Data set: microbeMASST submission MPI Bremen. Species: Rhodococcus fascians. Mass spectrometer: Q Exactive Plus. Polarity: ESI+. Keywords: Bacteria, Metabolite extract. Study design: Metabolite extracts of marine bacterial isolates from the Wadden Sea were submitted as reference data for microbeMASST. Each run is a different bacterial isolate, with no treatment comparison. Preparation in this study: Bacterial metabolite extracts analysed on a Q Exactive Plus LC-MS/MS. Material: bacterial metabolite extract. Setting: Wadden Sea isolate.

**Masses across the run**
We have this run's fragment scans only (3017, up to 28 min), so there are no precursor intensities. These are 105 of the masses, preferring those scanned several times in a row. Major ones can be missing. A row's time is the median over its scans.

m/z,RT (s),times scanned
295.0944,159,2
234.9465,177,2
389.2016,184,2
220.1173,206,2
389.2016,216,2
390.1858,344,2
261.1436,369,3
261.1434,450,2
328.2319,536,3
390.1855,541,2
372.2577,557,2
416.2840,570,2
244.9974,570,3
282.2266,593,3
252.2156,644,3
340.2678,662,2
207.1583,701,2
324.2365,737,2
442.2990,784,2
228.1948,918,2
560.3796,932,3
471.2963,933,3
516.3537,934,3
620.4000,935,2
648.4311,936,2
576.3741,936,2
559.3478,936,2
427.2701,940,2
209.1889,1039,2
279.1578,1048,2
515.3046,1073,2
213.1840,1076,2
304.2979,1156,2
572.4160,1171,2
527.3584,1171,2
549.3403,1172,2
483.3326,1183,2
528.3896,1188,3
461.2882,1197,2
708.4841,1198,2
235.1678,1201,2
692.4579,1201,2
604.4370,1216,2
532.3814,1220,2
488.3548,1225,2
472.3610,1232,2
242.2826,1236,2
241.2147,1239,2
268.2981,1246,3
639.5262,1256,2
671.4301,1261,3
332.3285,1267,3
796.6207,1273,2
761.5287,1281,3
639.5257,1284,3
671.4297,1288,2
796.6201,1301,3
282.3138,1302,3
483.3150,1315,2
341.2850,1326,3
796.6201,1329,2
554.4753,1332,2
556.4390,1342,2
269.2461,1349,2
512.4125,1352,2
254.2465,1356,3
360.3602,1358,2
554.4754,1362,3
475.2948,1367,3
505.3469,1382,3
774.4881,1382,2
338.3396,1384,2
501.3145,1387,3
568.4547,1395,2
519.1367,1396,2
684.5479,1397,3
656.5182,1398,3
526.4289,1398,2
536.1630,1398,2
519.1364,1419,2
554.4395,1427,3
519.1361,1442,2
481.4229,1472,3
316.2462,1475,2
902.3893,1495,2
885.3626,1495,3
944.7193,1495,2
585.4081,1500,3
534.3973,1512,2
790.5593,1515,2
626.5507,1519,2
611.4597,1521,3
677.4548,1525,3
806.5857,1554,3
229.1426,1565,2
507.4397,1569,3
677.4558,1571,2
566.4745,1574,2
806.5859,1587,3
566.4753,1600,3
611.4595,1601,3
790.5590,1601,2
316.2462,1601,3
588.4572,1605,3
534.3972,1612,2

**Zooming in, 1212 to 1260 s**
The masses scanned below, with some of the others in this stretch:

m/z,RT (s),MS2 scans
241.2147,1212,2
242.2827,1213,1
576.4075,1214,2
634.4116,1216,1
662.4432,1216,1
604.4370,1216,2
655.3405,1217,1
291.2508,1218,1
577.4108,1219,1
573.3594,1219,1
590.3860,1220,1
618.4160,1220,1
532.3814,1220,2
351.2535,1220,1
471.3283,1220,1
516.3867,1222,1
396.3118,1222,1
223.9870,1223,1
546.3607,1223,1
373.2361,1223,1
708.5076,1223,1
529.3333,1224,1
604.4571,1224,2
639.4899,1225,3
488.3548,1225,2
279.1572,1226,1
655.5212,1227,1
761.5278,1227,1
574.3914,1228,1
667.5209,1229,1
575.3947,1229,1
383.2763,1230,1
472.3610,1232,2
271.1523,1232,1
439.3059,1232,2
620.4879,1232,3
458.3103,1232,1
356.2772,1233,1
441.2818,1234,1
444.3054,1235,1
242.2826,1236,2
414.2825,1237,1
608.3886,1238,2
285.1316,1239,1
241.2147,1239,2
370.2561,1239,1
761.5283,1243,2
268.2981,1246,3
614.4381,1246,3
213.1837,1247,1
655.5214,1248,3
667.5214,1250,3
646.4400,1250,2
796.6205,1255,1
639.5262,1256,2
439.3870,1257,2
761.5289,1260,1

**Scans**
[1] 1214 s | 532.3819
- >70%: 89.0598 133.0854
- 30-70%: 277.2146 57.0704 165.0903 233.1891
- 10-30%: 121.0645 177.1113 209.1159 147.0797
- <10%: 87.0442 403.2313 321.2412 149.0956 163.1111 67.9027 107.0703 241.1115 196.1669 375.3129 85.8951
Likely CC(C)(C)CC(C)(C)c1ccc(OCCOCCOCCOCCOCCOCCOCCO)cc1 (C28H50O8, [M+NH4]+). Confidence 0.78. Likely class: Benzene and substituted derivatives.
Assigned peaks:
57.0704 = C4H9+ (*C(C)(C)C)
87.0442 = C4H7O2+
121.0645 = C8H9O+
147.0797 = C10H11O+
165.0903 = C10H13O2+
233.1891 = C16H25O+ (*CCOc1ccc(C(C)(C)CC(C)(C)C)cc1)
277.2146 = C18H29O2+ (*CCOCCOc1ccc(C(C)(C)CC(C)(C)C)cc1)
403.2313 = C20H35O8+ (*c1ccc(OCCOCCOCCOCCOCCOCCOCCO)cc1)
Chance of each structure for C28H50O8 [M+NH4]+:
CC(C)(C)CC(C)(C)c1ccc(OCCOCCOCCOCCOCCOCCOCCO)cc1 (0.78)
none of these (0.22)

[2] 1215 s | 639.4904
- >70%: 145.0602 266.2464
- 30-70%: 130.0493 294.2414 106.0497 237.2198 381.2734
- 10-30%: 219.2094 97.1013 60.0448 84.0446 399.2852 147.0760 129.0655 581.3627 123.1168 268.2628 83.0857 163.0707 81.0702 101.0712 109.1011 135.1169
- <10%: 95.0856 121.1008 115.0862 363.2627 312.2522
C36H67N2O7+; most likely C36H66N2O7 as [M+H]+. No structure assigned. Confidence 0.96. Likely class: Carboxylic acids and derivatives.
Assigned peaks:
60.0448 = C2H6NO+
81.0702 = C6H9+
83.0857 = C6H11+
84.0446 = C4H6NO+
95.0856 = C7H11+
97.1013 = C7H13+
101.0712 = C4H9N2O+
106.0497 = C3H8NO3+
109.1011 = C8H13+
115.0862 = C5H11N2O+
121.1008 = C9H13+
129.0655 = C5H9N2O2+
130.0493 = C5H8NO3+
135.1169 = C10H15+
145.0602 = C5H9N2O3+
147.0760 = C5H11N2O3+
163.0707 = C5H11N2O4+
266.2464 = C17H32NO+
268.2628 = C17H34NO+
294.2414 = C18H32NO2+
312.2522 = C18H34NO3+
363.2627 = C21H35N2O3+
381.2734 = C21H37N2O4+
399.2852 = C21H39N2O5+

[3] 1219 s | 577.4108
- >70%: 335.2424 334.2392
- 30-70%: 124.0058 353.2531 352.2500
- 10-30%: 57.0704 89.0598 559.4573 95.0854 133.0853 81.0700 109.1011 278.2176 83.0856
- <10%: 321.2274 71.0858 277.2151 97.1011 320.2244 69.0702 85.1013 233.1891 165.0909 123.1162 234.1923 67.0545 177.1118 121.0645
C30H58NO9+; most likely C30H54O9 as [M+NH4]+. No structure assigned. The selected precursor is its M+1 isotope peak. Confidence 0.79.

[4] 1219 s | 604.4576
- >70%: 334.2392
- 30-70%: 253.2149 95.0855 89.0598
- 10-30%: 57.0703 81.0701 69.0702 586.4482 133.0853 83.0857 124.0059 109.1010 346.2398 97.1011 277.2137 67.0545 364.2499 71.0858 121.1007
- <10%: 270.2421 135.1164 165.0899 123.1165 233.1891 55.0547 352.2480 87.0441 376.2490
Ion formula probably C33H66NO6S+. Confidence 0.81. Likely class: Fatty Acyls.
Assigned peaks:
55.0547 = C4H7+
57.0703 = C4H9+
67.0545 = C5H7+
69.0702 = C5H9+
71.0858 = C5H11+
81.0701 = C6H9+
83.0857 = C6H11+
87.0441 = C4H7O2+
95.0855 = C7H11+
97.1011 = C7H13+
109.1010 = C8H13+
121.1007 = C9H13+
124.0059 = C2H6NO3S+
135.1164 = C10H15+
165.0899 = C10H13O2+
233.1891 = C16H25O+
253.2149 = C16H29O2+
270.2421 = C16H32NO2+
334.2392 = C17H36NO3S+
346.2398 = C18H36NO3S+
364.2499 = C18H38NO4S+
586.4482 = C33H64NO5S+ loss of H2O

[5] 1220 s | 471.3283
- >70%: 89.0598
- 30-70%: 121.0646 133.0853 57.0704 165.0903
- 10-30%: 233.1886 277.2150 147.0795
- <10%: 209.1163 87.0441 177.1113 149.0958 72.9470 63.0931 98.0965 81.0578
Likely CC(C)(C)CC(C)(C)c1ccc(OCCOCCOCCOCCOCCOCCO)cc1 (C26H46O7, [M+H]+). Confidence 0.77. Likely class: Benzene and substituted derivatives.
Assigned peaks:
57.0704 = C4H9+ (*C(C)(C)C)
87.0441 = C4H7O2+
121.0646 = C8H9O+
147.0795 = C10H11O+
165.0903 = C10H13O2+
209.1163 = C12H17O3+
233.1886 = C16H25O+ (*CCOc1ccc(C(C)(C)CC(C)(C)C)cc1)
277.2150 = C18H29O2+ (*CCOCCOc1ccc(C(C)(C)CC(C)(C)C)cc1)
Chance of each structure for C26H46O7 [M+H]+:
CC(C)(C)CC(C)(C)c1ccc(OCCOCCOCCOCCOCCOCCO)cc1 (0.77)
none of these (0.23)

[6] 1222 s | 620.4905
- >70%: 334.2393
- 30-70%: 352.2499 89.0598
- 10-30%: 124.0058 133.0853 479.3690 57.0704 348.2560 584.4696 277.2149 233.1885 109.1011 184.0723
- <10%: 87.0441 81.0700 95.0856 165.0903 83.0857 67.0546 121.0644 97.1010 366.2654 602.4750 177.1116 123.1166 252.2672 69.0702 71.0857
[M+H]+ of C34H69NO6S; a weak lead is Sulfobacin A, CC(C)CCCCCCCCCCCC(O)CC(=O)NC(CS(=O)(=O)O)C(O)CCCCCCCCCCCC(C)C or something close to it. Confidence 0.51. Likely class: Fatty Acyls.
Assigned peaks:
57.0704 = C4H9+
67.0546 = C5H7+
69.0702 = C5H9+
71.0857 = C5H11+
81.0700 = C6H9+
83.0857 = C6H11+
87.0441 = C4H7O2+
95.0856 = C7H11+
97.1010 = C7H13+
109.1011 = C8H13+
121.0644 = C8H9O+
124.0058 = C2H6NO3S+
165.0903 = C10H13O2+
252.2672 = C17H34N+
277.2149 = C18H29O2+
334.2393 = C17H36NO3S+
348.2560 = C18H38NO3S+
352.2499 = C17H38NO4S+
366.2654 = C18H40NO4S+
584.4696 = C34H66NO4S+ loss of 2 H2O

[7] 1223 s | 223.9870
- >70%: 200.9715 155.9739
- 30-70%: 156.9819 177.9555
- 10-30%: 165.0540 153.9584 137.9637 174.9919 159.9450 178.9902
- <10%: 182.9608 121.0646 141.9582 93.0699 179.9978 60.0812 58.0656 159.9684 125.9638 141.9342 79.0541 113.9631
Likely inorganic or metal-containing ion. Confidence 0.80.

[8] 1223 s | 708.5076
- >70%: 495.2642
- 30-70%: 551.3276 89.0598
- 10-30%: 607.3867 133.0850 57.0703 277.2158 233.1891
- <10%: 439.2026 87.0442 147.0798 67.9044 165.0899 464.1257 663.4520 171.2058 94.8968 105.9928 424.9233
By mass alone: 89.0598 C4H9O2+, 87.0442 C4H7O2+, 57.0703 C4H9+. No formula scored well. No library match.

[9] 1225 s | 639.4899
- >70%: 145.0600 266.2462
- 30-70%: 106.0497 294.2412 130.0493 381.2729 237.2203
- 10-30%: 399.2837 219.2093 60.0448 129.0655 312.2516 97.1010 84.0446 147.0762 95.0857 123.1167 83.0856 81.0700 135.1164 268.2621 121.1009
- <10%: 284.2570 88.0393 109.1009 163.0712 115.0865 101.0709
C36H67N2O7+; most likely C36H66N2O7 as [M+H]+. No structure assigned. Confidence 0.97. Likely class: Carboxylic acids and derivatives.
Assigned peaks:
60.0448 = C2H6NO+
81.0700 = C6H9+
83.0856 = C6H11+
84.0446 = C4H6NO+
88.0393 = C3H6NO2+
95.0857 = C7H11+
97.1010 = C7H13+
101.0709 = C4H9N2O+
106.0497 = C3H8NO3+
109.1009 = C8H13+
115.0865 = C5H11N2O+
121.1009 = C9H13+
129.0655 = C5H9N2O2+
130.0493 = C5H8NO3+
135.1164 = C10H15+
145.0600 = C5H9N2O3+
147.0762 = C5H11N2O3+
163.0712 = C5H11N2O4+
237.2203 = C16H29O+
266.2462 = C17H32NO+
268.2621 = C17H34NO+
284.2570 = C17H34NO2+
294.2412 = C18H32NO2+
312.2516 = C18H34NO3+
381.2729 = C21H37N2O4+
399.2837 = C21H39N2O5+

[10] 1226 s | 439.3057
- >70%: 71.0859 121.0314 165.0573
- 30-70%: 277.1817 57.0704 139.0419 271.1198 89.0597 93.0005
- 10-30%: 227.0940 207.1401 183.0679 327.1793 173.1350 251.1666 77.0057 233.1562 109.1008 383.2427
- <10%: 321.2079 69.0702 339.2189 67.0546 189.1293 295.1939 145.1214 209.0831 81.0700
By mass alone: 109.1008 C8H13+, 89.0597 C4H9O2+, 81.0700 C6H9+, 71.0859 C5H11+, 69.0702 C5H9+, 67.0546 C5H7+, 57.0704 C4H9+. Tentative formulas, best first: C22H47O6S+, score 0.09. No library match.

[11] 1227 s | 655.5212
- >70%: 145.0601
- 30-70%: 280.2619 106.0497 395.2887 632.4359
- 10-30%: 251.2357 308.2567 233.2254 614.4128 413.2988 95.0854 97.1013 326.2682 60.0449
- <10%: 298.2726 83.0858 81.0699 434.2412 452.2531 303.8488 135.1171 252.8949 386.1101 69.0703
C37H71N2O7+; most likely C37H70N2O7 as [M+H]+. No structure assigned. Confidence 0.96.
Assigned peaks:
60.0449 = C2H6NO+
69.0703 = C5H9+
81.0699 = C6H9+
83.0858 = C6H11+
95.0854 = C7H11+
97.1013 = C7H13+
106.0497 = C3H8NO3+
135.1171 = C10H15+
145.0601 = C5H9N2O3+
233.2254 = C17H29+
251.2357 = C17H31O+
280.2619 = C18H34NO+
298.2726 = C18H36NO2+
308.2567 = C19H34NO2+
326.2682 = C19H36NO3+
395.2887 = C22H39N2O4+
413.2988 = C22H41N2O5+

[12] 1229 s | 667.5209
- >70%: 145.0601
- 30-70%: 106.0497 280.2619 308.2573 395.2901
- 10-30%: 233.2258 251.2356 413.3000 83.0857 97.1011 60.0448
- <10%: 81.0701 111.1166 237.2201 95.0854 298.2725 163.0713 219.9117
C38H71N2O7+; most likely C38H70N2O7 as [M+H]+. No structure assigned. Confidence 0.98. Likely class: Carboxylic acids and derivatives.
Assigned peaks:
60.0448 = C2H6NO+
81.0701 = C6H9+
83.0857 = C6H11+
95.0854 = C7H11+
97.1011 = C7H13+
106.0497 = C3H8NO3+
111.1166 = C8H15+
145.0601 = C5H9N2O3+
163.0713 = C5H11N2O4+
233.2258 = C17H29+
237.2201 = C16H29O+
251.2356 = C17H31O+
280.2619 = C18H34NO+
298.2725 = C18H36NO2+
308.2573 = C19H34NO2+
395.2901 = C22H39N2O4+
413.3000 = C22H41N2O5+
Chance of each structure for C38H70N2O7 [M+H]+:
CCCCCCC=CCCCCCCCC(=O)OC(CCCCCCCC)CCCCCCCC(=O)NCC(=O)NC(CO)C(=O)O (0.11)
CC(C)CCCCCCCCC=CCCC(=O)OC(CCCCCCCCCCCC(C)C)CC(=O)NCC(=O)NC(CO)C(=O)O (in silico) (0.03)
none of these (0.86)

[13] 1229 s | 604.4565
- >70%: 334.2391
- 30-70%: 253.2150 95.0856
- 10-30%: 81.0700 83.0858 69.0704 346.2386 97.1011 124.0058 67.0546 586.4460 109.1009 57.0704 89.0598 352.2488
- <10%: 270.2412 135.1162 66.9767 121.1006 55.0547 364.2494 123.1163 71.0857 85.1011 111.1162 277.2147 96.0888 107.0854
Ion formula probably C33H66NO6S+. Confidence 0.81. Likely class: Fatty Acyls.
Assigned peaks:
55.0547 = C4H7+
57.0704 = C4H9+
67.0546 = C5H7+
69.0704 = C5H9+
71.0857 = C5H11+
81.0700 = C6H9+
83.0858 = C6H11+
85.1011 = C6H13+
95.0856 = C7H11+
97.1011 = C7H13+
107.0854 = C8H11+
109.1009 = C8H13+
111.1162 = C8H15+
121.1006 = C9H13+
124.0058 = C2H6NO3S+
135.1162 = C10H15+
253.2150 = C16H29O2+
270.2412 = C16H32NO2+
277.2147 = C18H29O2+
334.2391 = C17H36NO3S+

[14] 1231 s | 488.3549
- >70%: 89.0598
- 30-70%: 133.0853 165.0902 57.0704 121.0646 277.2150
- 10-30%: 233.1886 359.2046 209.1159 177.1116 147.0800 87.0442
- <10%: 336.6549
Appears at about the same time as scan 5, and together they fit one molecule, C26H46O7, as [M+H]+ there and [M+NH4]+ here. Likely CC(C)(C)CC(C)(C)c1ccc(OCCOCCOCCOCCOCCOCCO)cc1 (C26H46O7, [M+NH4]+). Confidence 0.77. Likely class: Benzene and substituted derivatives.
Assigned peaks:
57.0704 = C4H9+ (*C(C)(C)C)
87.0442 = C4H7O2+
121.0646 = C8H9O+
147.0800 = C10H11O+
165.0902 = C10H13O2+
209.1159 = C12H17O3+
359.2046 = C18H31O7+ (*c1ccc(OCCOCCOCCOCCOCCOCCO)cc1)
Chance of each structure for C26H46O7 [M+NH4]+:
CC(C)(C)CC(C)(C)c1ccc(OCCOCCOCCOCCOCCOCCO)cc1 (0.77)
none of these (0.23)

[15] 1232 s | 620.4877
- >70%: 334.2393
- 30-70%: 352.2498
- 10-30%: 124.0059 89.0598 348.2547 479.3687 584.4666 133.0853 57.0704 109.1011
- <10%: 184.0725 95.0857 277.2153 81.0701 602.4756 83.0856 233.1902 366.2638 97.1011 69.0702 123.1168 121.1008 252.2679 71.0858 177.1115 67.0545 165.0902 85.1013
[M+H]+ of C34H69NO6S; a weak lead is Sulfobacin A, CC(C)CCCCCCCCCCCC(O)CC(=O)NC(CS(=O)(=O)O)C(O)CCCCCCCCCCCC(C)C or something close to it. Confidence 0.53. Likely class: Fatty Acyls.
Assigned peaks:
57.0704 = C4H9+
69.0702 = C5H9+
81.0701 = C6H9+
83.0856 = C6H11+
95.0857 = C7H11+
97.1011 = C7H13+
109.1011 = C8H13+
121.1008 = C9H13+
124.0059 = C2H6NO3S+
233.1902 = C16H25O+
277.2153 = C18H29O2+
334.2393 = C17H36NO3S+
348.2547 = C18H38NO3S+
352.2498 = C17H38NO4S+

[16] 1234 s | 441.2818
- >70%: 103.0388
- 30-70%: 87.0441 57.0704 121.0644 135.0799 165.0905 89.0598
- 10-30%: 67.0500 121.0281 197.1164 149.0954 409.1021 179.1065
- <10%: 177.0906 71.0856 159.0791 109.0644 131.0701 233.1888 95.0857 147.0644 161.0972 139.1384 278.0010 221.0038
[M+H]+ of C24H40O7; a weak lead is CCCCCCCCc1ccc(OCCOCCOCCOCCOCC(=O)O)cc1 or something close to it. Confidence 0.51.
Assigned peaks:
57.0704 = C4H9+
71.0856 = C5H11+
87.0441 = C4H7O2+
95.0857 = C7H11+
103.0388 = C4H7O3+
109.0644 = C7H9O+
121.0281 = C7H5O2+
121.0644 = C8H9O+
131.0701 = C6H11O3+
135.0799 = C9H11O+
147.0644 = C6H11O4+
149.0954 = C10H13O+
165.0905 = C10H13O2+
177.0906 = C11H13O2+
179.1065 = C11H15O2+
197.1164 = C11H17O3+
233.1888 = C16H25O+
Chance of each structure for C24H40O7 [M+H]+:
CCCCCCCCc1ccc(OCCOCCOCCOCCOCC(=O)O)cc1 (0.29)
CCCCCC(C)(C)c1ccc(OCCOCCOCCOCCOCC(=O)O)cc1 (0.04)
CC(C)(C)CC(C)(C)c1ccc(OCCOCCOCCOCCOCC(=O)O)cc1 (in silico) (0.03)
none of these (0.64)

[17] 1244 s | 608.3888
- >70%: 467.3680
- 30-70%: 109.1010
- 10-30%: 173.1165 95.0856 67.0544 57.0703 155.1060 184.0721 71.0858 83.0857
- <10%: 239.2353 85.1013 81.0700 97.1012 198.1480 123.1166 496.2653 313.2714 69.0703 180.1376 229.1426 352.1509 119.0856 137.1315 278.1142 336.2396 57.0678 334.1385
The ion is C30H59NO9P+. Confidence 0.99. Likely class: Glycerophospholipids.
Assigned peaks:
57.0703 = C4H9+
67.0544 = C5H7+
69.0703 = C5H9+
71.0858 = C5H11+
81.0700 = C6H9+
83.0857 = C6H11+
85.1013 = C6H13+
95.0856 = C7H11+
97.1012 = C7H13+
109.1010 = C8H13+
155.1060 = C9H15O2+
173.1165 = C9H17O3+
180.1376 = C11H18NO+
184.0721 = C5H15NO4P+
198.1480 = C11H20NO2+
229.1426 = C12H21O4+
496.2653 = C22H43NO9P+

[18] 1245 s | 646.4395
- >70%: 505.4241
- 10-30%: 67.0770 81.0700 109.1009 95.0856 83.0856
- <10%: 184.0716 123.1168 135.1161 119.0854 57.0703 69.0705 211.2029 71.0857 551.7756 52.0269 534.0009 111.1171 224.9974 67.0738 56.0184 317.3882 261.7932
The ion is C34H65NO8P+. Confidence 0.99. Likely class: Glycerophospholipids.
Assigned peaks:
57.0703 = C4H9+
69.0705 = C5H9+
71.0857 = C5H11+
81.0700 = C6H9+
83.0856 = C6H11+
95.0856 = C7H11+
109.1009 = C8H13+
111.1171 = C8H15+
119.0854 = C9H11+
135.1161 = C10H15+
505.4241 = C32H57O4+

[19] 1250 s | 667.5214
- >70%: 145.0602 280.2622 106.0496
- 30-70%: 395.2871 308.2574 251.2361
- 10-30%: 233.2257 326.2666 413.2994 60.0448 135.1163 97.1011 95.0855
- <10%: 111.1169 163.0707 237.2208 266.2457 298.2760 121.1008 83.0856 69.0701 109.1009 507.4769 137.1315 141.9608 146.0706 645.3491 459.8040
C38H71N2O7+; most likely C38H70N2O7 as [M+H]+. No structure assigned. Confidence 0.99. Likely class: Carboxylic acids and derivatives.
Assigned peaks:
60.0448 = C2H6NO+
69.0701 = C5H9+
83.0856 = C6H11+
95.0855 = C7H11+
97.1011 = C7H13+
106.0496 = C3H8NO3+
109.1009 = C8H13+
111.1169 = C8H15+
121.1008 = C9H13+
135.1163 = C10H15+
137.1315 = C10H17+
145.0602 = C5H9N2O3+
163.0707 = C5H11N2O4+
233.2257 = C17H29+
237.2208 = C16H29O+
251.2361 = C17H31O+
280.2622 = C18H34NO+
308.2574 = C19H34NO2+
413.2994 = C22H41N2O5+
507.4769 = C33H63O3+
Chance of each structure for C38H70N2O7 [M+H]+:
CCCCCCC=CCCCCCCCC(=O)OC(CCCCCCCC)CCCCCCCC(=O)NCC(=O)NC(CO)C(=O)O (0.11)
CC(C)CCCCCCCCC=CCCC(=O)OC(CCCCCCCCCCCC(C)C)CC(=O)NCC(=O)NC(CO)C(=O)O (in silico) (0.03)
none of these (0.86)

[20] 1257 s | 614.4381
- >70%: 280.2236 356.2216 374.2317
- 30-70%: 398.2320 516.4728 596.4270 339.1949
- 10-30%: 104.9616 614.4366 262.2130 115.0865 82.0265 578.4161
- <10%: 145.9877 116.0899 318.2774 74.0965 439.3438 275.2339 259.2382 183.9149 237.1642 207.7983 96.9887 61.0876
Ion formula probably C32H65NNaO6S+. Confidence 0.54.
Assigned peaks:
74.0965 = C4H12N+
82.0265 = C2H5NNaO+
104.9616 = H2NaO3S+
145.9877 = C2H5NNaO3S+
262.2130 = C15H29NNaO+
275.2339 = C17H32NaO+
280.2236 = C15H31NNaO2+
339.1949 = C17H32NaO3S+
356.2216 = C17H35NNaO3S+
374.2317 = C17H37NNaO4S+
398.2320 = C19H37NNaO4S+
516.4728 = C32H63NNaO2+ loss of H2O4S
614.4366 = C32H65NNaO6S+ precursor
Chance of each structure for C32H65NO6S [M+Na]+:
CC(C)CCCCCCCCCCCC(O)C(CS(=O)(=O)O)NC(=O)C(O)CCCCCCCCCCC(C)C (0.19)
none of these (0.81)

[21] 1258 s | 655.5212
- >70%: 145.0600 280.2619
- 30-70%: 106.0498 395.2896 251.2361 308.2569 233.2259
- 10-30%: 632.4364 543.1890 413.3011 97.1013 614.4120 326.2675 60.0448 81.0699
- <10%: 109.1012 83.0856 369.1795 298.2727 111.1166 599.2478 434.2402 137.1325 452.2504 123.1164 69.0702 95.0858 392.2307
C37H71N2O7+; most likely C37H70N2O7 as [M+H]+. No structure assigned. Confidence 0.97.
Assigned peaks:
60.0448 = C2H6NO+
69.0702 = C5H9+
81.0699 = C6H9+
83.0856 = C6H11+
95.0858 = C7H11+
97.1013 = C7H13+
106.0498 = C3H8NO3+
109.1012 = C8H13+
111.1166 = C8H15+
137.1325 = C10H17+
145.0600 = C5H9N2O3+
233.2259 = C17H29+
251.2361 = C17H31O+
280.2619 = C18H34NO+
298.2727 = C18H36NO2+
308.2569 = C19H34NO2+
326.2675 = C19H36NO3+
395.2896 = C22H39N2O4+
413.3011 = C22H41N2O5+

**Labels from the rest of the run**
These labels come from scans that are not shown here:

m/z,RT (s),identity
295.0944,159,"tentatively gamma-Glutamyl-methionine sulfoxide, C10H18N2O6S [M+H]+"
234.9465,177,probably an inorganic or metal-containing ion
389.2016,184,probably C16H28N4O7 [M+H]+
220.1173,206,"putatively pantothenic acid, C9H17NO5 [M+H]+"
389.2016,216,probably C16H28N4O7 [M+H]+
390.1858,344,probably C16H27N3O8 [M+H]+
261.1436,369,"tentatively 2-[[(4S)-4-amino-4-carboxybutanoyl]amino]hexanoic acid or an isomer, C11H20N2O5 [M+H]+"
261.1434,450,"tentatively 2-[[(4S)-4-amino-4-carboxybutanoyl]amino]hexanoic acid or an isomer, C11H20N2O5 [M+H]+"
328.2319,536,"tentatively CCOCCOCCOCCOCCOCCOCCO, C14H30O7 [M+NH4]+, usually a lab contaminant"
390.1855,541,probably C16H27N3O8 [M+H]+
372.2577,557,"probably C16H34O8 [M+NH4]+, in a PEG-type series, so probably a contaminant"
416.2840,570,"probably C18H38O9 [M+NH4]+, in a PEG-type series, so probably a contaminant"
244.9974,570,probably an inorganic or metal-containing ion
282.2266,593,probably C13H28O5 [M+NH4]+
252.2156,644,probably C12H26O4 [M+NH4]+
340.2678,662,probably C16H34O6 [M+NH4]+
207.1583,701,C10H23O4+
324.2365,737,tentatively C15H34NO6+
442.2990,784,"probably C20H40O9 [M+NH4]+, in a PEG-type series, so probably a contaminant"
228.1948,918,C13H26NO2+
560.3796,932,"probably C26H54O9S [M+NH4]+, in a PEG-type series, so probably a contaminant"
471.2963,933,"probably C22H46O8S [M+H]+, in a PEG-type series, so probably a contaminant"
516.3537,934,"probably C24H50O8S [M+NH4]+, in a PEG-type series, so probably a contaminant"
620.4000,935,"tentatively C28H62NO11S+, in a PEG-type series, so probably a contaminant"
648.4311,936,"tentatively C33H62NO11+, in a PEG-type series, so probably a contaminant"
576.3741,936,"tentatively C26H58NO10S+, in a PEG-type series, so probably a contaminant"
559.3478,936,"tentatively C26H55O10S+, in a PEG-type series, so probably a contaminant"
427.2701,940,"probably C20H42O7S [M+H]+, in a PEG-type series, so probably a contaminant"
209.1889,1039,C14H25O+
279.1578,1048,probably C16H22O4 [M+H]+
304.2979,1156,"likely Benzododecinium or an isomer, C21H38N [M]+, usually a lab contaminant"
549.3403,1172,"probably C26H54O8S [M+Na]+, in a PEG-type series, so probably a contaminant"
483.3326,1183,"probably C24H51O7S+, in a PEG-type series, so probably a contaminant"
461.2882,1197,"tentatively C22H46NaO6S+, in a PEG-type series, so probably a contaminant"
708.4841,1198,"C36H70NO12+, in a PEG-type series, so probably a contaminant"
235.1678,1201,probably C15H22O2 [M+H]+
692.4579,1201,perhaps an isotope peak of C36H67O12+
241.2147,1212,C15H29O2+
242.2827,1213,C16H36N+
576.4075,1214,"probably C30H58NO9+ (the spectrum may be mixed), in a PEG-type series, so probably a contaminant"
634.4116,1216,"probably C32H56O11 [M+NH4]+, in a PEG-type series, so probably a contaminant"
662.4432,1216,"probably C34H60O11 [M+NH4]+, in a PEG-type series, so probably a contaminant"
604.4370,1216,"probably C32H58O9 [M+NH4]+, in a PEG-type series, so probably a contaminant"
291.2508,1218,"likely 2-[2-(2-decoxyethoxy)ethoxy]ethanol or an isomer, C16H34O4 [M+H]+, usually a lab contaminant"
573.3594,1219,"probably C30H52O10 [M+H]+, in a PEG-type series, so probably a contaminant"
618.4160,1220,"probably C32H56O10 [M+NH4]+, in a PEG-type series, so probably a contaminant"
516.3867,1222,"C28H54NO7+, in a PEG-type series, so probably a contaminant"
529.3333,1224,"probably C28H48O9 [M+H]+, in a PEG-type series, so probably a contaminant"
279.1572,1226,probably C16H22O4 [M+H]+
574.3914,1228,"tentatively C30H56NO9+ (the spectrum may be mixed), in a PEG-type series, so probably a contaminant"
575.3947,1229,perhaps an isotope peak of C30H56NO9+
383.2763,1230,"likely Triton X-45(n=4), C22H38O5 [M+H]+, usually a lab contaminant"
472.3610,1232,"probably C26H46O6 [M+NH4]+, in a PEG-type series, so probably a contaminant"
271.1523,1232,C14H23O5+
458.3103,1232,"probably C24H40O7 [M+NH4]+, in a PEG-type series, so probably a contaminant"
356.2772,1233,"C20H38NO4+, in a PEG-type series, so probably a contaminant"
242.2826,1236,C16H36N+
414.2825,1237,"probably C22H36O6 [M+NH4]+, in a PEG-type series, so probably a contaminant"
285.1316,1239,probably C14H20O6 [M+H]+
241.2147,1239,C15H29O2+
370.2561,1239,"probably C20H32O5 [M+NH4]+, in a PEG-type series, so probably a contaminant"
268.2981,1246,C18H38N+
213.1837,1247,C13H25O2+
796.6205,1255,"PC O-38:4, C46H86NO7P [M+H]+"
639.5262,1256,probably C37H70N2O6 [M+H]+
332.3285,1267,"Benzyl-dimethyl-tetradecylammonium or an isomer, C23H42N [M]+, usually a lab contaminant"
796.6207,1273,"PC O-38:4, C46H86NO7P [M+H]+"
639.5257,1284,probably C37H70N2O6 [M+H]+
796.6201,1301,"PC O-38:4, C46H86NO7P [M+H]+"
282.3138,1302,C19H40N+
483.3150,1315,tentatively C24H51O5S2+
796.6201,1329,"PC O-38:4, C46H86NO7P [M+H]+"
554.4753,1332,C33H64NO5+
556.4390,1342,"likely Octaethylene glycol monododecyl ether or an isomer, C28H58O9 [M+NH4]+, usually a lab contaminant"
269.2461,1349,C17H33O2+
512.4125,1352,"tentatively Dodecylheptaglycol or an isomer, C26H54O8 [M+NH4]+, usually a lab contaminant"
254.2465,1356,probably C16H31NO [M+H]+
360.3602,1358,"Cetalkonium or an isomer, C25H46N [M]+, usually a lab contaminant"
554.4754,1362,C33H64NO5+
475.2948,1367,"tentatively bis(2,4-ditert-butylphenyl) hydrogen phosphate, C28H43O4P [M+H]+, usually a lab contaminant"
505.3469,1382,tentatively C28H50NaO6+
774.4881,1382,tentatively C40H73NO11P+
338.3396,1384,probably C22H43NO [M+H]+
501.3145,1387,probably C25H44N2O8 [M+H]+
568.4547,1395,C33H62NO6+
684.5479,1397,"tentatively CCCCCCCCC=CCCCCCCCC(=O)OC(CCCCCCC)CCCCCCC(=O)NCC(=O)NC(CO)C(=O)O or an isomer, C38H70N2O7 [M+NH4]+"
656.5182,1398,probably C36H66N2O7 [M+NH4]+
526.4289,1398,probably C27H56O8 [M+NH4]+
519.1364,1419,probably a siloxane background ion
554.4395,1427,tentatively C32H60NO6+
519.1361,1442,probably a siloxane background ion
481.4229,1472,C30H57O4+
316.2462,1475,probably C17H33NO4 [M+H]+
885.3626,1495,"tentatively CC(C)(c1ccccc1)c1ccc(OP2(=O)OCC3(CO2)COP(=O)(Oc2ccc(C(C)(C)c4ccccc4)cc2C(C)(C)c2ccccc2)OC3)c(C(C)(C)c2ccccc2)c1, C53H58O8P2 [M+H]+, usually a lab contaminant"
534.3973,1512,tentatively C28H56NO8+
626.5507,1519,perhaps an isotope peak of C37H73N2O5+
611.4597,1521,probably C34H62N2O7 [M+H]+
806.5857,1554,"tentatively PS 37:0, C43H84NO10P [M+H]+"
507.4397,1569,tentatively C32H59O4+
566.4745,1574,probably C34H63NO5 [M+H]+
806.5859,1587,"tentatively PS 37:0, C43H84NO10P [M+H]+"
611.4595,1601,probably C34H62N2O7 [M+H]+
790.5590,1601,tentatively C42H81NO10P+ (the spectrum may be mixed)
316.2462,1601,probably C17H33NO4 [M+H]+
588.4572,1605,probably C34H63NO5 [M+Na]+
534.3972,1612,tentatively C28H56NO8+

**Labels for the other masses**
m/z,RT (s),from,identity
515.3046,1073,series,"probably a PEG-type polymer or detergent, in a series with steps of C2H4O"
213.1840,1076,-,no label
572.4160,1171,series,"probably a PEG-type polymer or detergent, in a series with steps of C2H4O"
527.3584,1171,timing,"probably [M+H]+ of the molecule that gives 549.3403 (C26H54O8S), in a PEG-type series, so probably a contaminant"
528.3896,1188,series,"probably a PEG-type polymer or detergent, in a series with steps of C2H4O"
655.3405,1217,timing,"probably [M+K]+ of the molecule that gives 634.4116 (C32H56O11), in a PEG-type series, so probably a contaminant"
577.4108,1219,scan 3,perhaps an isotope peak of C30H58NO9+
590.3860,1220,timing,"probably [M+NH4]+ of the molecule that gives 573.3594 (C30H52O10), in a PEG-type series, so probably a contaminant"
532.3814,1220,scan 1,"likely CC(C)(C)CC(C)(C)c1ccc(OCCOCCOCCOCCOCCOCCOCCO)cc1, C28H50O8 [M+NH4]+, usually a lab contaminant"
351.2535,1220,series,"probably a PEG-type polymer or detergent, in a series with steps of C2H4O"
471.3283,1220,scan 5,"likely CC(C)(C)CC(C)(C)c1ccc(OCCOCCOCCOCCOCCOCCO)cc1, C26H46O7 [M+H]+, usually a lab contaminant"
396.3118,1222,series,"probably a PEG-type polymer or detergent, in a series with steps of C2H4O"
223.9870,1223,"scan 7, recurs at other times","probably an inorganic or metal-containing ion (perhaps background, or a peak's tail)"
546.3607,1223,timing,"probably [M+NH4]+ of the molecule that gives 529.3333 (C28H48O9), in a PEG-type series, so probably a contaminant"
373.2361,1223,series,"probably a PEG-type polymer or detergent, in a series with steps of C2H4O"
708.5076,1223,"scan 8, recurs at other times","no label (perhaps background, or a peak's tail)"
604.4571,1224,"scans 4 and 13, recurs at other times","tentatively C33H66NO6S+ (perhaps background, or a peak's tail)"
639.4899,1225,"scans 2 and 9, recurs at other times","probably C36H66N2O7 [M+H]+ (perhaps background, or a peak's tail)"
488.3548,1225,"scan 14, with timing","probably [M+NH4]+ of the molecule that gives 471.3283 (C26H46O7), usually a lab contaminant"
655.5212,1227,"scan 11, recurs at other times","probably C37H70N2O7 [M+H]+ (perhaps background, or a peak's tail)"
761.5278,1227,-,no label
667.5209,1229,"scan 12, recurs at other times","probably C38H70N2O7 [M+H]+ (perhaps background, or a peak's tail)"
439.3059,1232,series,"probably a PEG-type polymer or detergent, in a series with steps of C2H4O"
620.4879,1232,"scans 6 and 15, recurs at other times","tentatively Sulfobacin A or an isomer, C34H69NO6S [M+H]+ (perhaps background, or a peak's tail)"
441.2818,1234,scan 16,"tentatively CCCCCCCCc1ccc(OCCOCCOCCOCCOCC(=O)O)cc1 or an isomer, C24H40O7 [M+H]+, usually a lab contaminant"
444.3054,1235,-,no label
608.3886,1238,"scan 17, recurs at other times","C30H59NO9P+ (perhaps background, or a peak's tail)"
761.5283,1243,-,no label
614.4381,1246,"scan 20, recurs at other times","tentatively C32H65NNaO6S+ (perhaps background, or a peak's tail)"
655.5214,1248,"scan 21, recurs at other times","probably C37H70N2O7 [M+H]+ (perhaps background, or a peak's tail)"
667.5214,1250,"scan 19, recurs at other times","probably C38H70N2O7 [M+H]+ (perhaps background, or a peak's tail)"
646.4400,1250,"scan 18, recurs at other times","C34H65NO8P+ (perhaps background, or a peak's tail)"
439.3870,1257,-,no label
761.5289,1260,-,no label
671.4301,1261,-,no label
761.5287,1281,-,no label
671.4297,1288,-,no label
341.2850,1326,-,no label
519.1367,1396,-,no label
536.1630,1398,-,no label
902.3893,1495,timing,"probably [M+NH4]+ of the molecule that gives 885.3626 (C53H58O8P2), usually a lab contaminant"
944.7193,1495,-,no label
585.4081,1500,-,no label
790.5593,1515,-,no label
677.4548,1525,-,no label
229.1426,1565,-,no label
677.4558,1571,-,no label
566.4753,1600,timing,probably [M+H]+ of the molecule that gives 588.4572 (C34H63NO5)

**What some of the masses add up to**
- At 1172 s, 2 masses probably come from one molecule, C26H54O8S, in a PEG-type series, so probably a contaminant: 549.3403 [M+Na]+ and 527.3584 [M+H]+.
- At 1216 s, 2 masses probably come from one molecule, C32H56O11, in a PEG-type series, so probably a contaminant: 634.4116 [M+NH4]+ and 655.3405 [M+K]+.
- At 1219 s, 2 masses probably come from one molecule, C30H52O10, in a PEG-type series, so probably a contaminant: 573.3594 [M+H]+ and 590.3860 [M+NH4]+.
- At 1220 s, 2 masses probably come from one molecule, likely CC(C)(C)CC(C)(C)c1ccc(OCCOCCOCCOCCOCCOCCO)cc1 (C26H46O7), usually a lab contaminant: 471.3283 [M+H]+ and 488.3548 [M+NH4]+.
- At 1224 s, 2 masses probably come from one molecule, C28H48O9, in a PEG-type series, so probably a contaminant: 529.3333 [M+H]+ and 546.3607 [M+NH4]+.
- At 1495 s, 2 masses probably come from one molecule, tentatively CC(C)(c1ccccc1)c1ccc(OP2(=O)OCC3(CO2)COP(=O)(Oc2ccc(C(C)(C)c4ccccc4)cc2C(C)(C)c2ccccc2)OC3)c(C(C)(C)c2ccccc2)c1 (C53H58O8P2), usually a lab contaminant: 885.3626 [M+H]+ and 902.3893 [M+NH4]+.
- At 1605 s, 2 masses probably come from one molecule, C34H63NO5: 588.4572 [M+Na]+ and 566.4753 [M+H]+.